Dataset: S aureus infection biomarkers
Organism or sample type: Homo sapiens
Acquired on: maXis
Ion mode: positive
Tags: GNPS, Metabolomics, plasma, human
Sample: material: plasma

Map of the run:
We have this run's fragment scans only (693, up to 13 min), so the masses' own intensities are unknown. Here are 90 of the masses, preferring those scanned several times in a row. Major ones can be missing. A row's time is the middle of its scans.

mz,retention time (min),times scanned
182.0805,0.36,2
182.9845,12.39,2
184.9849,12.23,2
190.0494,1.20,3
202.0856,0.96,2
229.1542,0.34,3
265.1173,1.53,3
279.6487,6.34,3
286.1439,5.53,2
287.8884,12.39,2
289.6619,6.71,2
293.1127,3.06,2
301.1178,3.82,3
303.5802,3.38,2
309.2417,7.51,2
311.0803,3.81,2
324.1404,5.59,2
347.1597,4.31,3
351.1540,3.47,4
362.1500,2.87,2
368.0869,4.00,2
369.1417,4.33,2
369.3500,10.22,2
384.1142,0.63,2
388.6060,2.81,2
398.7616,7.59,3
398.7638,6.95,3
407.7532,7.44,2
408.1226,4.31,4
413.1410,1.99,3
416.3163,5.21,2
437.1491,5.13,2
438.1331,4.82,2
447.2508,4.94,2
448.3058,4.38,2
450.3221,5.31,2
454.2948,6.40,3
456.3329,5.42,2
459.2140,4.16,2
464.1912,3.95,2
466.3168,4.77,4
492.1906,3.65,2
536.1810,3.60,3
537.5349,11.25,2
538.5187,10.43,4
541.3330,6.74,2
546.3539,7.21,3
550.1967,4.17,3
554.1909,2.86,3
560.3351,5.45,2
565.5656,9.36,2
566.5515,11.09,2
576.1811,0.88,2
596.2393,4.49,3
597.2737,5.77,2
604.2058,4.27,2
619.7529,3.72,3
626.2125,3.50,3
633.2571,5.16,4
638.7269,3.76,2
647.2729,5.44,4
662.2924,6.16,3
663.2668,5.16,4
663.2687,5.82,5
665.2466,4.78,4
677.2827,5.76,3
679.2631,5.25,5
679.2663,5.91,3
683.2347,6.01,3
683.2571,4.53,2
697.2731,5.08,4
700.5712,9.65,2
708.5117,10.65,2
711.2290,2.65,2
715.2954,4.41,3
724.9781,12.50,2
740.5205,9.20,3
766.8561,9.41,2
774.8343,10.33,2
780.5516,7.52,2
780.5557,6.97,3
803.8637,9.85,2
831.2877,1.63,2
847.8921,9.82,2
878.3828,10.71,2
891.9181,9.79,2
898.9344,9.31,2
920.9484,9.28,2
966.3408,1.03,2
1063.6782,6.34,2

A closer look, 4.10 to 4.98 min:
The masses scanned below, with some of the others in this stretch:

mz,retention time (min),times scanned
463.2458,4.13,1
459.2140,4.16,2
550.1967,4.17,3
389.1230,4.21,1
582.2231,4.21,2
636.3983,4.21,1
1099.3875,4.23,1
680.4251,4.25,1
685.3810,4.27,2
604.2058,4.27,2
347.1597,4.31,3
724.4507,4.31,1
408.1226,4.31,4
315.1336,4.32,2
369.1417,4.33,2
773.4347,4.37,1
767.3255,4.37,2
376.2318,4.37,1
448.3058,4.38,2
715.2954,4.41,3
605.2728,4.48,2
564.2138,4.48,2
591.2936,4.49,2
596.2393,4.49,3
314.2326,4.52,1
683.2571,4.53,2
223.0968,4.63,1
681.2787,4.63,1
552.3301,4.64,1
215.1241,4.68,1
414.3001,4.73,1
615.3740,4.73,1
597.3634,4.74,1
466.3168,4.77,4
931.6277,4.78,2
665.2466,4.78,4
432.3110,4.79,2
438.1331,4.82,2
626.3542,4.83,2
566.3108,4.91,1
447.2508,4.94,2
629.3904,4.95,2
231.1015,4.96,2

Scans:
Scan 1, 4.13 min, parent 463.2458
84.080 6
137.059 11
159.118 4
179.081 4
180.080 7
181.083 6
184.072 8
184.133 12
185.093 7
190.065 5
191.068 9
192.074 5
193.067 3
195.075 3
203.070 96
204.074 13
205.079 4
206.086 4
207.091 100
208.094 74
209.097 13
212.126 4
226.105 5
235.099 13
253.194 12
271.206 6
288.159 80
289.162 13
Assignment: Ion formula probably C25H31N6O3+. This scan alone may not settle the call.

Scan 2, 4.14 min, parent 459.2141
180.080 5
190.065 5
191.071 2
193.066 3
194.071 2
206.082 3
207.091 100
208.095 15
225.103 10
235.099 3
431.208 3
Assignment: Tentatively CCCCc1nc(C)c(CC(=O)O)c(=O)n1Cc1ccc(-c2ccccc2-c2nn[nH]n2)cc1 (C25H26N6O3, [M+H]+).
Chance of each structure for C25H26N6O3 [M+H]+:
- 0.54 CCCCc1nc(C)c(CC(=O)O)c(=O)n1Cc1ccc(-c2ccccc2-c2nn[nH]n2)cc1
- 0.03 CC(O)CCC1=NC2(CCC(=O)C2)C(=O)N1Cc1ccc(-c2ccccc2-c2nn[nH]n2)cc1 (in silico)
- 0.43 none of these

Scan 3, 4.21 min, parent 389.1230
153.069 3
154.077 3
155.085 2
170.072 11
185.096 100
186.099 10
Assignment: Ion formula probably C20H21O8+.

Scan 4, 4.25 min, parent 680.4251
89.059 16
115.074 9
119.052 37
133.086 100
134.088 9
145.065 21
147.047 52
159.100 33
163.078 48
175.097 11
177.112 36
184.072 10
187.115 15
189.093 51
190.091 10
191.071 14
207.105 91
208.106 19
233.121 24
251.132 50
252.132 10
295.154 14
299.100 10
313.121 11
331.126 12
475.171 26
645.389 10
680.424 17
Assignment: Precursor loses H2O + NH3 to 645.389. By mass alone: 89.059 C4H9O2+. Possible markers: 89.059 (polyethylene glycol unit).

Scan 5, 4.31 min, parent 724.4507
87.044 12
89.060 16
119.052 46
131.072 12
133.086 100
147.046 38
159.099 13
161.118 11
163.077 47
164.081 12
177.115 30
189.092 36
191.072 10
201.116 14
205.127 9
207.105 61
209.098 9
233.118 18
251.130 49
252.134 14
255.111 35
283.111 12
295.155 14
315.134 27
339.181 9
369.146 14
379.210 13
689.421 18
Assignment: By mass alone: 89.060 C4H9O2+, 87.044 C4H7O2+. Possible markers: 89.060 (polyethylene glycol unit).

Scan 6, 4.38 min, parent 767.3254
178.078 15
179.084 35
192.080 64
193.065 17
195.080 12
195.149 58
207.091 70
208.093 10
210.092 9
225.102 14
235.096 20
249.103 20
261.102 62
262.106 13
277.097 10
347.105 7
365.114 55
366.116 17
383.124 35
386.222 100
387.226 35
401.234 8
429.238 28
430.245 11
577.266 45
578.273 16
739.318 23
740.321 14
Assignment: Likely formula C37H46N6O12 ([M+H]+, ion C37H47N6O12+).
Chance of each structure for C37H46N6O12 [M+H]+:
- 0.13 CCCCC1=NC2(CCCC2)C(=O)N1Cc1ccc(-c2ccccc2-c2nnn(C3OC(C(=O)OC4OC(CO)C(O)C(O)C4O)C(O)C(O)C3O)n2)cc1 (in silico)
- 0.03 CCCCC1=NC2(CCCC2)C(=O)N1Cc1ccc(-c2ccccc2-c2nnn(C3OC(C(=O)O)C(O)C(OC4OC(CO)C(O)C(O)C4O)C3O)n2)cc1 (in silico)
- 0.84 none of these

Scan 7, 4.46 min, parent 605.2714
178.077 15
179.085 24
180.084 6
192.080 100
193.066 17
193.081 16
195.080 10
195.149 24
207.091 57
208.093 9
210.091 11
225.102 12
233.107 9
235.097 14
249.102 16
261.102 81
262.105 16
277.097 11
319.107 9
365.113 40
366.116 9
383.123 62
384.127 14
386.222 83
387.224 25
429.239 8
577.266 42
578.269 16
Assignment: Tentatively CCCCC1=NC2(CCCC2)C(=O)N1Cc1ccc(-c2ccccc2-c2nnn(C3OC(C(=O)O)C(O)C(O)C3O)n2)cc1 (C31H36N6O7, [M+H]+).
Chance of each structure for C31H36N6O7 [M+H]+:
- 0.55 CCCCC1=NC2(CCCC2)C(=O)N1Cc1ccc(-c2ccccc2-c2nnn(C3OC(C(=O)O)C(O)C(O)C3O)n2)cc1
- 0.07 CCCCC1=NC2(CCCC2)C(=O)N1Cc1ccc(-c2ccccc2-c2nnnn2C2OC(C(=O)O)C(O)C(O)C2O)cc1
- 0.38 none of these

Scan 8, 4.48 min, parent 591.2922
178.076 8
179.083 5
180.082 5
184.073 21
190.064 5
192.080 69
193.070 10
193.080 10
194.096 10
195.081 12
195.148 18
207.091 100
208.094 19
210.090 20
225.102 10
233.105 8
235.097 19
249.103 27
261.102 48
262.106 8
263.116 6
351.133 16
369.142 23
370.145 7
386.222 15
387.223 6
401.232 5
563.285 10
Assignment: Assigned ions: 261.102 C17H13N2O+, 249.103 C16H13N2O+, 210.090 C14H12NO+, 207.091 C14H11N2+, 195.148 C11H19N2O+, 192.080 C14H10N+. Tentatively CCCCC1=NC2(CCCC2)C(=O)N1Cc1ccc(-c2ccccc2-c2nnn(C3OC(CO)C(O)C(O)C3O)n2)cc1 (C31H38N6O6, [M+H]+). Class: Benzene and substituted derivatives.
Chance of each structure for C31H38N6O6 [M+H]+:
- 0.60 CCCCC1=NC2(CCCC2)C(=O)N1Cc1ccc(-c2ccccc2-c2nnn(C3OC(CO)C(O)C(O)C3O)n2)cc1
- 0.40 none of these

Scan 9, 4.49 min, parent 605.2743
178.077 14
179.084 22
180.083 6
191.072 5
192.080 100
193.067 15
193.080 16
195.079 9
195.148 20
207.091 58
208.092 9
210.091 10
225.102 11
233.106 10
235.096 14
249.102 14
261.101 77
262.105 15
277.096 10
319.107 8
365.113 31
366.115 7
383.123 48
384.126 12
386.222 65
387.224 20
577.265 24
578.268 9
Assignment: Tentatively CCCCC1=NC2(CCCC2)C(=O)N1Cc1ccc(-c2ccccc2-c2nnn(C3OC(C(=O)O)C(O)C(O)C3O)n2)cc1 (C31H36N6O7, [M+H]+).
Chance of each structure for C31H36N6O7 [M+H]+:
- 0.55 CCCCC1=NC2(CCCC2)C(=O)N1Cc1ccc(-c2ccccc2-c2nnn(C3OC(C(=O)O)C(O)C(O)C3O)n2)cc1
- 0.07 CCCCC1=NC2(CCCC2)C(=O)N1Cc1ccc(-c2ccccc2-c2nnnn2C2OC(C(=O)O)C(O)C(O)C2O)cc1
- 0.38 none of these

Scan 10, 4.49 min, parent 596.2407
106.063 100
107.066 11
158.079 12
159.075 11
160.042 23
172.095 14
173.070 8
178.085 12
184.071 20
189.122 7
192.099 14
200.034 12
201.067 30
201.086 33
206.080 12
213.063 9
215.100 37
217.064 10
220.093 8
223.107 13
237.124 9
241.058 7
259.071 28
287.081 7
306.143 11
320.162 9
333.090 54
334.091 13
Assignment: Ion formula probably C31H35N5NaO6+. This ion alone may not settle the call.

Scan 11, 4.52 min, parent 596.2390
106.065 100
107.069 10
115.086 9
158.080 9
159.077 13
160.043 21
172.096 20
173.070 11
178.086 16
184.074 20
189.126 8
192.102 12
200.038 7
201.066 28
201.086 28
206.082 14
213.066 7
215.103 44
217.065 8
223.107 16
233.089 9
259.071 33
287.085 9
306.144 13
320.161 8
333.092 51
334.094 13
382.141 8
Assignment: By mass alone: 115.086 C5H11N2O+, 106.065 C7H8N+.

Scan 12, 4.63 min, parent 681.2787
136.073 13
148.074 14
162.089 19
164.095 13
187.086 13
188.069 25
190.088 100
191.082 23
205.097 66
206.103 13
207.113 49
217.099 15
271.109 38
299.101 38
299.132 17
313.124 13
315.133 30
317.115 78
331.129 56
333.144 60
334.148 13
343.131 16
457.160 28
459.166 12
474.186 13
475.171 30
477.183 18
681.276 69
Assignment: No annotation.

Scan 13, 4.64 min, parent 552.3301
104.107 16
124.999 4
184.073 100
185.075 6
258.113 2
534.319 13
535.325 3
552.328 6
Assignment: Precursor loses H2O to 534.319. Tentatively the lipid LPC 18:2;O2 (C26H50NO9P, [M+H]+).

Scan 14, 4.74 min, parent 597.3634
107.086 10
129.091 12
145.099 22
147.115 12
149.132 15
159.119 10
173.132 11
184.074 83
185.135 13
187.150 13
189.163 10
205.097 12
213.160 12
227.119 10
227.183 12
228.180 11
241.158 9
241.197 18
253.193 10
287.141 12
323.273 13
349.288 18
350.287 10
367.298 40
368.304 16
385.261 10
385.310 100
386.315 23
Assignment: By mass alone: 107.086 C8H11+.

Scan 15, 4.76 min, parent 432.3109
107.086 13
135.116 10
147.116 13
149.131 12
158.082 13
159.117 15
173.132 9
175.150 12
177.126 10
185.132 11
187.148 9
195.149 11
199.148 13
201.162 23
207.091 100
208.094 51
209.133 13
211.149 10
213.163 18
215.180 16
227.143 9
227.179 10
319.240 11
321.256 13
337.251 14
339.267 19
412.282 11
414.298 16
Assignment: Precursor loses H2O to 414.298. Likely Glycoursodeoxycholic acid, CC(CCC(=O)NCC(=O)O)C1CCC2C3C(O)CC4CC(O)CCC4(C)C3CCC12C or a close isomer (C26H43NO5, [M+H-H2O]+).
Chance of each structure for C26H43NO5 [M+H-H2O]+:
- 0.07 Glycoursodeoxycholic acid, CC(CCC(=O)NCC(=O)O)C1CCC2C3C(O)CC4CC(O)CCC4(C)C3CCC12C
- 0.04 glycodeoxycholic acid, CC(CCC(=O)NCC(=O)O)C1CCC2C3CCC4CC(O)CCC4(C)C3CC(O)C12C
- 0.89 none of these

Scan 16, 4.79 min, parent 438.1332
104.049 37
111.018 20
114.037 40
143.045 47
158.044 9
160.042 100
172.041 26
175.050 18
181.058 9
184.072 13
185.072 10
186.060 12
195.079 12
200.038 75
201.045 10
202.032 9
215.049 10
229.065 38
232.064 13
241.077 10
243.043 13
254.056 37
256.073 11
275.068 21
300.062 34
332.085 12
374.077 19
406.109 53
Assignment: Precursor loses CH4O to 406.109. Fragments: 406.109 C18H20N3O6S+, 254.056 C13H8N3O3+, 200.038 C8H10NO3S+, 160.042 C6H10NO2S+, 143.045 C5H7N2O3+, 114.037 C5H8NS+. Likely formula C19H23N3O7S ([M+H]+, ion C19H24N3O7S+).

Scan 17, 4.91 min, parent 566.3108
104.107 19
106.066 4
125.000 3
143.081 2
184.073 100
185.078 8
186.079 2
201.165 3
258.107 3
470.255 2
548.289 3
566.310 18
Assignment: Ion formula probably C26H49NO10P+.

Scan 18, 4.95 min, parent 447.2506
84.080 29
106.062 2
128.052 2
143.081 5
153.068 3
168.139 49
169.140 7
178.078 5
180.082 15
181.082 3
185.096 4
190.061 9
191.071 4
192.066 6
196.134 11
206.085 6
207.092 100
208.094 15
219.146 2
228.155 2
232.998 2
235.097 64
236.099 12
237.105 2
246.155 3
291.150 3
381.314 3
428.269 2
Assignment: Likely CCCCC(=O)NC1(C(=O)NCc2ccc(-c3ccccc3-c3nn[nH]n3)cc2)CCCC1 (C25H30N6O2, [M+H]+).
Chance of each structure for C25H30N6O2 [M+H]+:
- 0.73 CCCCC(=O)NC1(C(=O)NCc2ccc(-c3ccccc3-c3nn[nH]n3)cc2)CCCC1
- 0.27 none of these

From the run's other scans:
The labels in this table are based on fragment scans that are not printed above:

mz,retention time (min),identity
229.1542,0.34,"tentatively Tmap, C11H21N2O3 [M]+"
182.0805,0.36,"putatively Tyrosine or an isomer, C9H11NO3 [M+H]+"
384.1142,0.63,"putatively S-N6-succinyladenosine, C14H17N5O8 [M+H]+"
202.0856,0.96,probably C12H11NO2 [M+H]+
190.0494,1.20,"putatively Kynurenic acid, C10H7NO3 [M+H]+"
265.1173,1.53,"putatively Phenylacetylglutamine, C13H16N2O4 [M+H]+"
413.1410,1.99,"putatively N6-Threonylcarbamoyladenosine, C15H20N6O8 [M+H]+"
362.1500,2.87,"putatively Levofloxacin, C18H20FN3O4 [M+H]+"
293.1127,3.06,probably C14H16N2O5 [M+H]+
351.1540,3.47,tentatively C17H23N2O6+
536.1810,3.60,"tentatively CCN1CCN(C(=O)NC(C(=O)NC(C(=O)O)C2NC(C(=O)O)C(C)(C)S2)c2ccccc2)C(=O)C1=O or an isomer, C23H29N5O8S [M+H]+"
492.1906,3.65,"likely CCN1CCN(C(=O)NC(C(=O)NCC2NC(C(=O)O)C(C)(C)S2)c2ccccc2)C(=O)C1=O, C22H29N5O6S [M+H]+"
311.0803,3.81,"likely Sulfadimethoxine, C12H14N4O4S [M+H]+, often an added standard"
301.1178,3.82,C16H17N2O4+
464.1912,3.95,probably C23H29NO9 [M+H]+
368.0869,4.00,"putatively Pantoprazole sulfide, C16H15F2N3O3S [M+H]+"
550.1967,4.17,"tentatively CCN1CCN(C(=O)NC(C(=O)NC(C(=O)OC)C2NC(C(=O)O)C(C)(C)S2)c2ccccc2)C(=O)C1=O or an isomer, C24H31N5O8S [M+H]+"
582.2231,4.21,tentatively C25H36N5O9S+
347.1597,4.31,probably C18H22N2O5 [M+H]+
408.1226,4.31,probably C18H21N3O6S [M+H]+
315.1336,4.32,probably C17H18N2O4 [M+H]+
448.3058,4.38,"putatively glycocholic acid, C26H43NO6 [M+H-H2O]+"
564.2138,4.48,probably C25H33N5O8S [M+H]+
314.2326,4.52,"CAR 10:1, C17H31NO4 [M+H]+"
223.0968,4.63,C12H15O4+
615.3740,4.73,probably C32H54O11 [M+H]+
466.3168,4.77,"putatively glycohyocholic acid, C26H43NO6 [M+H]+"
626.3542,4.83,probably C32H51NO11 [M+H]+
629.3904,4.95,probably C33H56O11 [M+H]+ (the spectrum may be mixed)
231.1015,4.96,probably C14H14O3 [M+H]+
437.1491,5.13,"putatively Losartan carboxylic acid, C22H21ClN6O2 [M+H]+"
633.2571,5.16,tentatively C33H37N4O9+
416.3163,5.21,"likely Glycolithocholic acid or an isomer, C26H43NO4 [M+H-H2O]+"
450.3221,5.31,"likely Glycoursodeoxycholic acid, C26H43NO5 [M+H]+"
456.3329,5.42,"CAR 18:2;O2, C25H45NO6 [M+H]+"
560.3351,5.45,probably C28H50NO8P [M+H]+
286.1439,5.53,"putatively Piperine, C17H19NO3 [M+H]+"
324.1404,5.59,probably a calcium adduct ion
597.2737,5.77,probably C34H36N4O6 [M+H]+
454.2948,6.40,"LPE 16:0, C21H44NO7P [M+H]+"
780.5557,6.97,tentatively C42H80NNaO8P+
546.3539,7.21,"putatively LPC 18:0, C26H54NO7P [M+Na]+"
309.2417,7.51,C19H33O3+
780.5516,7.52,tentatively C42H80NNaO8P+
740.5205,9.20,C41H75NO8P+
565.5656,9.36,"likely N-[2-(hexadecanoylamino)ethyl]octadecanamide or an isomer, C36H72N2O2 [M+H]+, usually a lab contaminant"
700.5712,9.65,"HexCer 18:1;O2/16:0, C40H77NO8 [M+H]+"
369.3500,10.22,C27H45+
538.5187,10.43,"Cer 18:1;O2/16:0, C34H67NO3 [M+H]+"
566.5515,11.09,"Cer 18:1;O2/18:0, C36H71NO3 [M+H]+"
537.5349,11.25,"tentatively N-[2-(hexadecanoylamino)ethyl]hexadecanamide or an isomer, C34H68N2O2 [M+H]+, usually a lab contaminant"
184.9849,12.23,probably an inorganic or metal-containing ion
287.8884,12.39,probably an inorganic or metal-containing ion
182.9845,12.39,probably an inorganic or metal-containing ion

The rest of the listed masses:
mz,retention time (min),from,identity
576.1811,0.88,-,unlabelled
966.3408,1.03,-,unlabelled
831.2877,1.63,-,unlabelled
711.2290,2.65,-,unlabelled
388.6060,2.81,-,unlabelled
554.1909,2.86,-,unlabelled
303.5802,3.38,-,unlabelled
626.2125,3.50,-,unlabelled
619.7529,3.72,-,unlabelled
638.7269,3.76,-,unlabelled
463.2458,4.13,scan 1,tentatively C25H31N6O3+
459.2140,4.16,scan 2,"tentatively CCCCc1nc(C)c(CC(=O)O)c(=O)n1Cc1ccc(-c2ccccc2-c2nn[nH]n2)cc1, C25H26N6O3 [M+H]+"
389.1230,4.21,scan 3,tentatively C20H21O8+
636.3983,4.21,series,"probably a PEG-type polymer or detergent, one of a series with steps of C2H4O"
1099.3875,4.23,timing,probably [2M+H]+ of the molecule that gives 550.1967 (C24H31N5O8S)
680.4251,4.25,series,"probably a PEG-type polymer or detergent, one of a series with steps of C2H4O"
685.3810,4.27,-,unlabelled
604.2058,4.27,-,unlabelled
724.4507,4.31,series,"probably a PEG-type polymer or detergent, one of a series with steps of C2H4O"
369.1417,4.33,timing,probably [M+Na]+ of the molecule that gives 347.1597 (C18H22N2O5)
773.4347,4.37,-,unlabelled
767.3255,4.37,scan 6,probably C37H46N6O12 [M+H]+
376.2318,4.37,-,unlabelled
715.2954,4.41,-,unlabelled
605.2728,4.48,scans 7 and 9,"tentatively CCCCC1=NC2(CCCC2)C(=O)N1Cc1ccc(-c2ccccc2-c2nnn(C3OC(C(=O)O)C(O)C(O)C3O)n2)cc1, C31H36N6O7 [M+H]+"
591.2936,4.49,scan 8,"tentatively CCCCC1=NC2(CCCC2)C(=O)N1Cc1ccc(-c2ccccc2-c2nnn(C3OC(CO)C(O)C(O)C3O)n2)cc1, C31H38N6O6 [M+H]+"
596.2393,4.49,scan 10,tentatively C31H35N5NaO6+
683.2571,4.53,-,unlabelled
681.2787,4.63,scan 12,unlabelled
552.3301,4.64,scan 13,"tentatively LPC 18:2;O2, C26H50NO9P [M+H]+"
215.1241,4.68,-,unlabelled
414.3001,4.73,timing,probably [M+H-2H2O]+ of the molecule that gives 432.3110 (likely Glycoursodeoxycholic acid or an isomer)
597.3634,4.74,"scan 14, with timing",probably [M+H-H2O]+ of the molecule that gives 615.3740 (C32H54O11)
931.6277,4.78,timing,probably [2M+H]+ of the molecule that gives 466.3168 (putatively glycohyocholic acid)
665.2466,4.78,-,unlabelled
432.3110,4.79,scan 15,"likely Glycoursodeoxycholic acid or an isomer, C26H43NO5 [M+H-H2O]+"
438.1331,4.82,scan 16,probably C19H23N3O7S [M+H]+
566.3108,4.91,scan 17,tentatively C26H49NO10P+
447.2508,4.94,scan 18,"likely CCCCC(=O)NC1(C(=O)NCc2ccc(-c3ccccc3-c3nn[nH]n3)cc2)CCCC1, C25H30N6O2 [M+H]+"
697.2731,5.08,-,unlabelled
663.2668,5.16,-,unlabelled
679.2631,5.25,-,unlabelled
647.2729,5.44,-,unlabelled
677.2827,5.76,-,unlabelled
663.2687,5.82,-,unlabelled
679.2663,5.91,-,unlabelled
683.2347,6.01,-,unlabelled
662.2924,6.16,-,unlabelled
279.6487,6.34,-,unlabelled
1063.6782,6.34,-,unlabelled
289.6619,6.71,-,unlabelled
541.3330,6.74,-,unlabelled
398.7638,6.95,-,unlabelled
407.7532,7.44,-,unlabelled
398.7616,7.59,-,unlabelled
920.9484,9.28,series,"probably a PEG-type polymer or detergent, one of a series with steps of C2H4O"
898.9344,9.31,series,"probably a PEG-type polymer or detergent, one of a series with steps of C2H4O"
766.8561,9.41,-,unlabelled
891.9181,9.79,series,"probably a PEG-type polymer or detergent, one of a series with steps of C2H4O"
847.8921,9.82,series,"probably a PEG-type polymer or detergent, one of a series with steps of C2H4O"
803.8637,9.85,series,"probably a PEG-type polymer or detergent, one of a series with steps of C2H4O"
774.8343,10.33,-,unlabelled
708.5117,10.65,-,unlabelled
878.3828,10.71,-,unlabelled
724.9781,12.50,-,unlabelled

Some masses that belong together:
- At 4.17 min, 2 masses probably come from one molecule, tentatively CCN1CCN(C(=O)NC(C(=O)NC(C(=O)OC)C2NC(C(=O)O)C(C)(C)S2)c2ccccc2)C(=O)C1=O or an isomer (C24H31N5O8S): 550.1967 [M+H]+ and 1099.3875 [2M+H]+.
- At 4.31 min, 2 masses probably come from one molecule, C18H22N2O5: 347.1597 [M+H]+ and 369.1417 [M+Na]+.
- At 4.73 min, 2 masses probably come from one molecule, C32H54O11: 615.3740 [M+H]+ and 597.3634 [M+H-H2O]+.
- At 4.77 min, 2 masses probably come from one molecule, putatively glycohyocholic acid (C26H43NO6): 466.3168 [M+H]+ and 931.6277 [2M+H]+.
- At 4.79 min, 2 masses probably come from one molecule, likely Glycoursodeoxycholic acid or an isomer (C26H43NO5): 432.3110 [M+H-H2O]+ and 414.3001 [M+H-2H2O]+.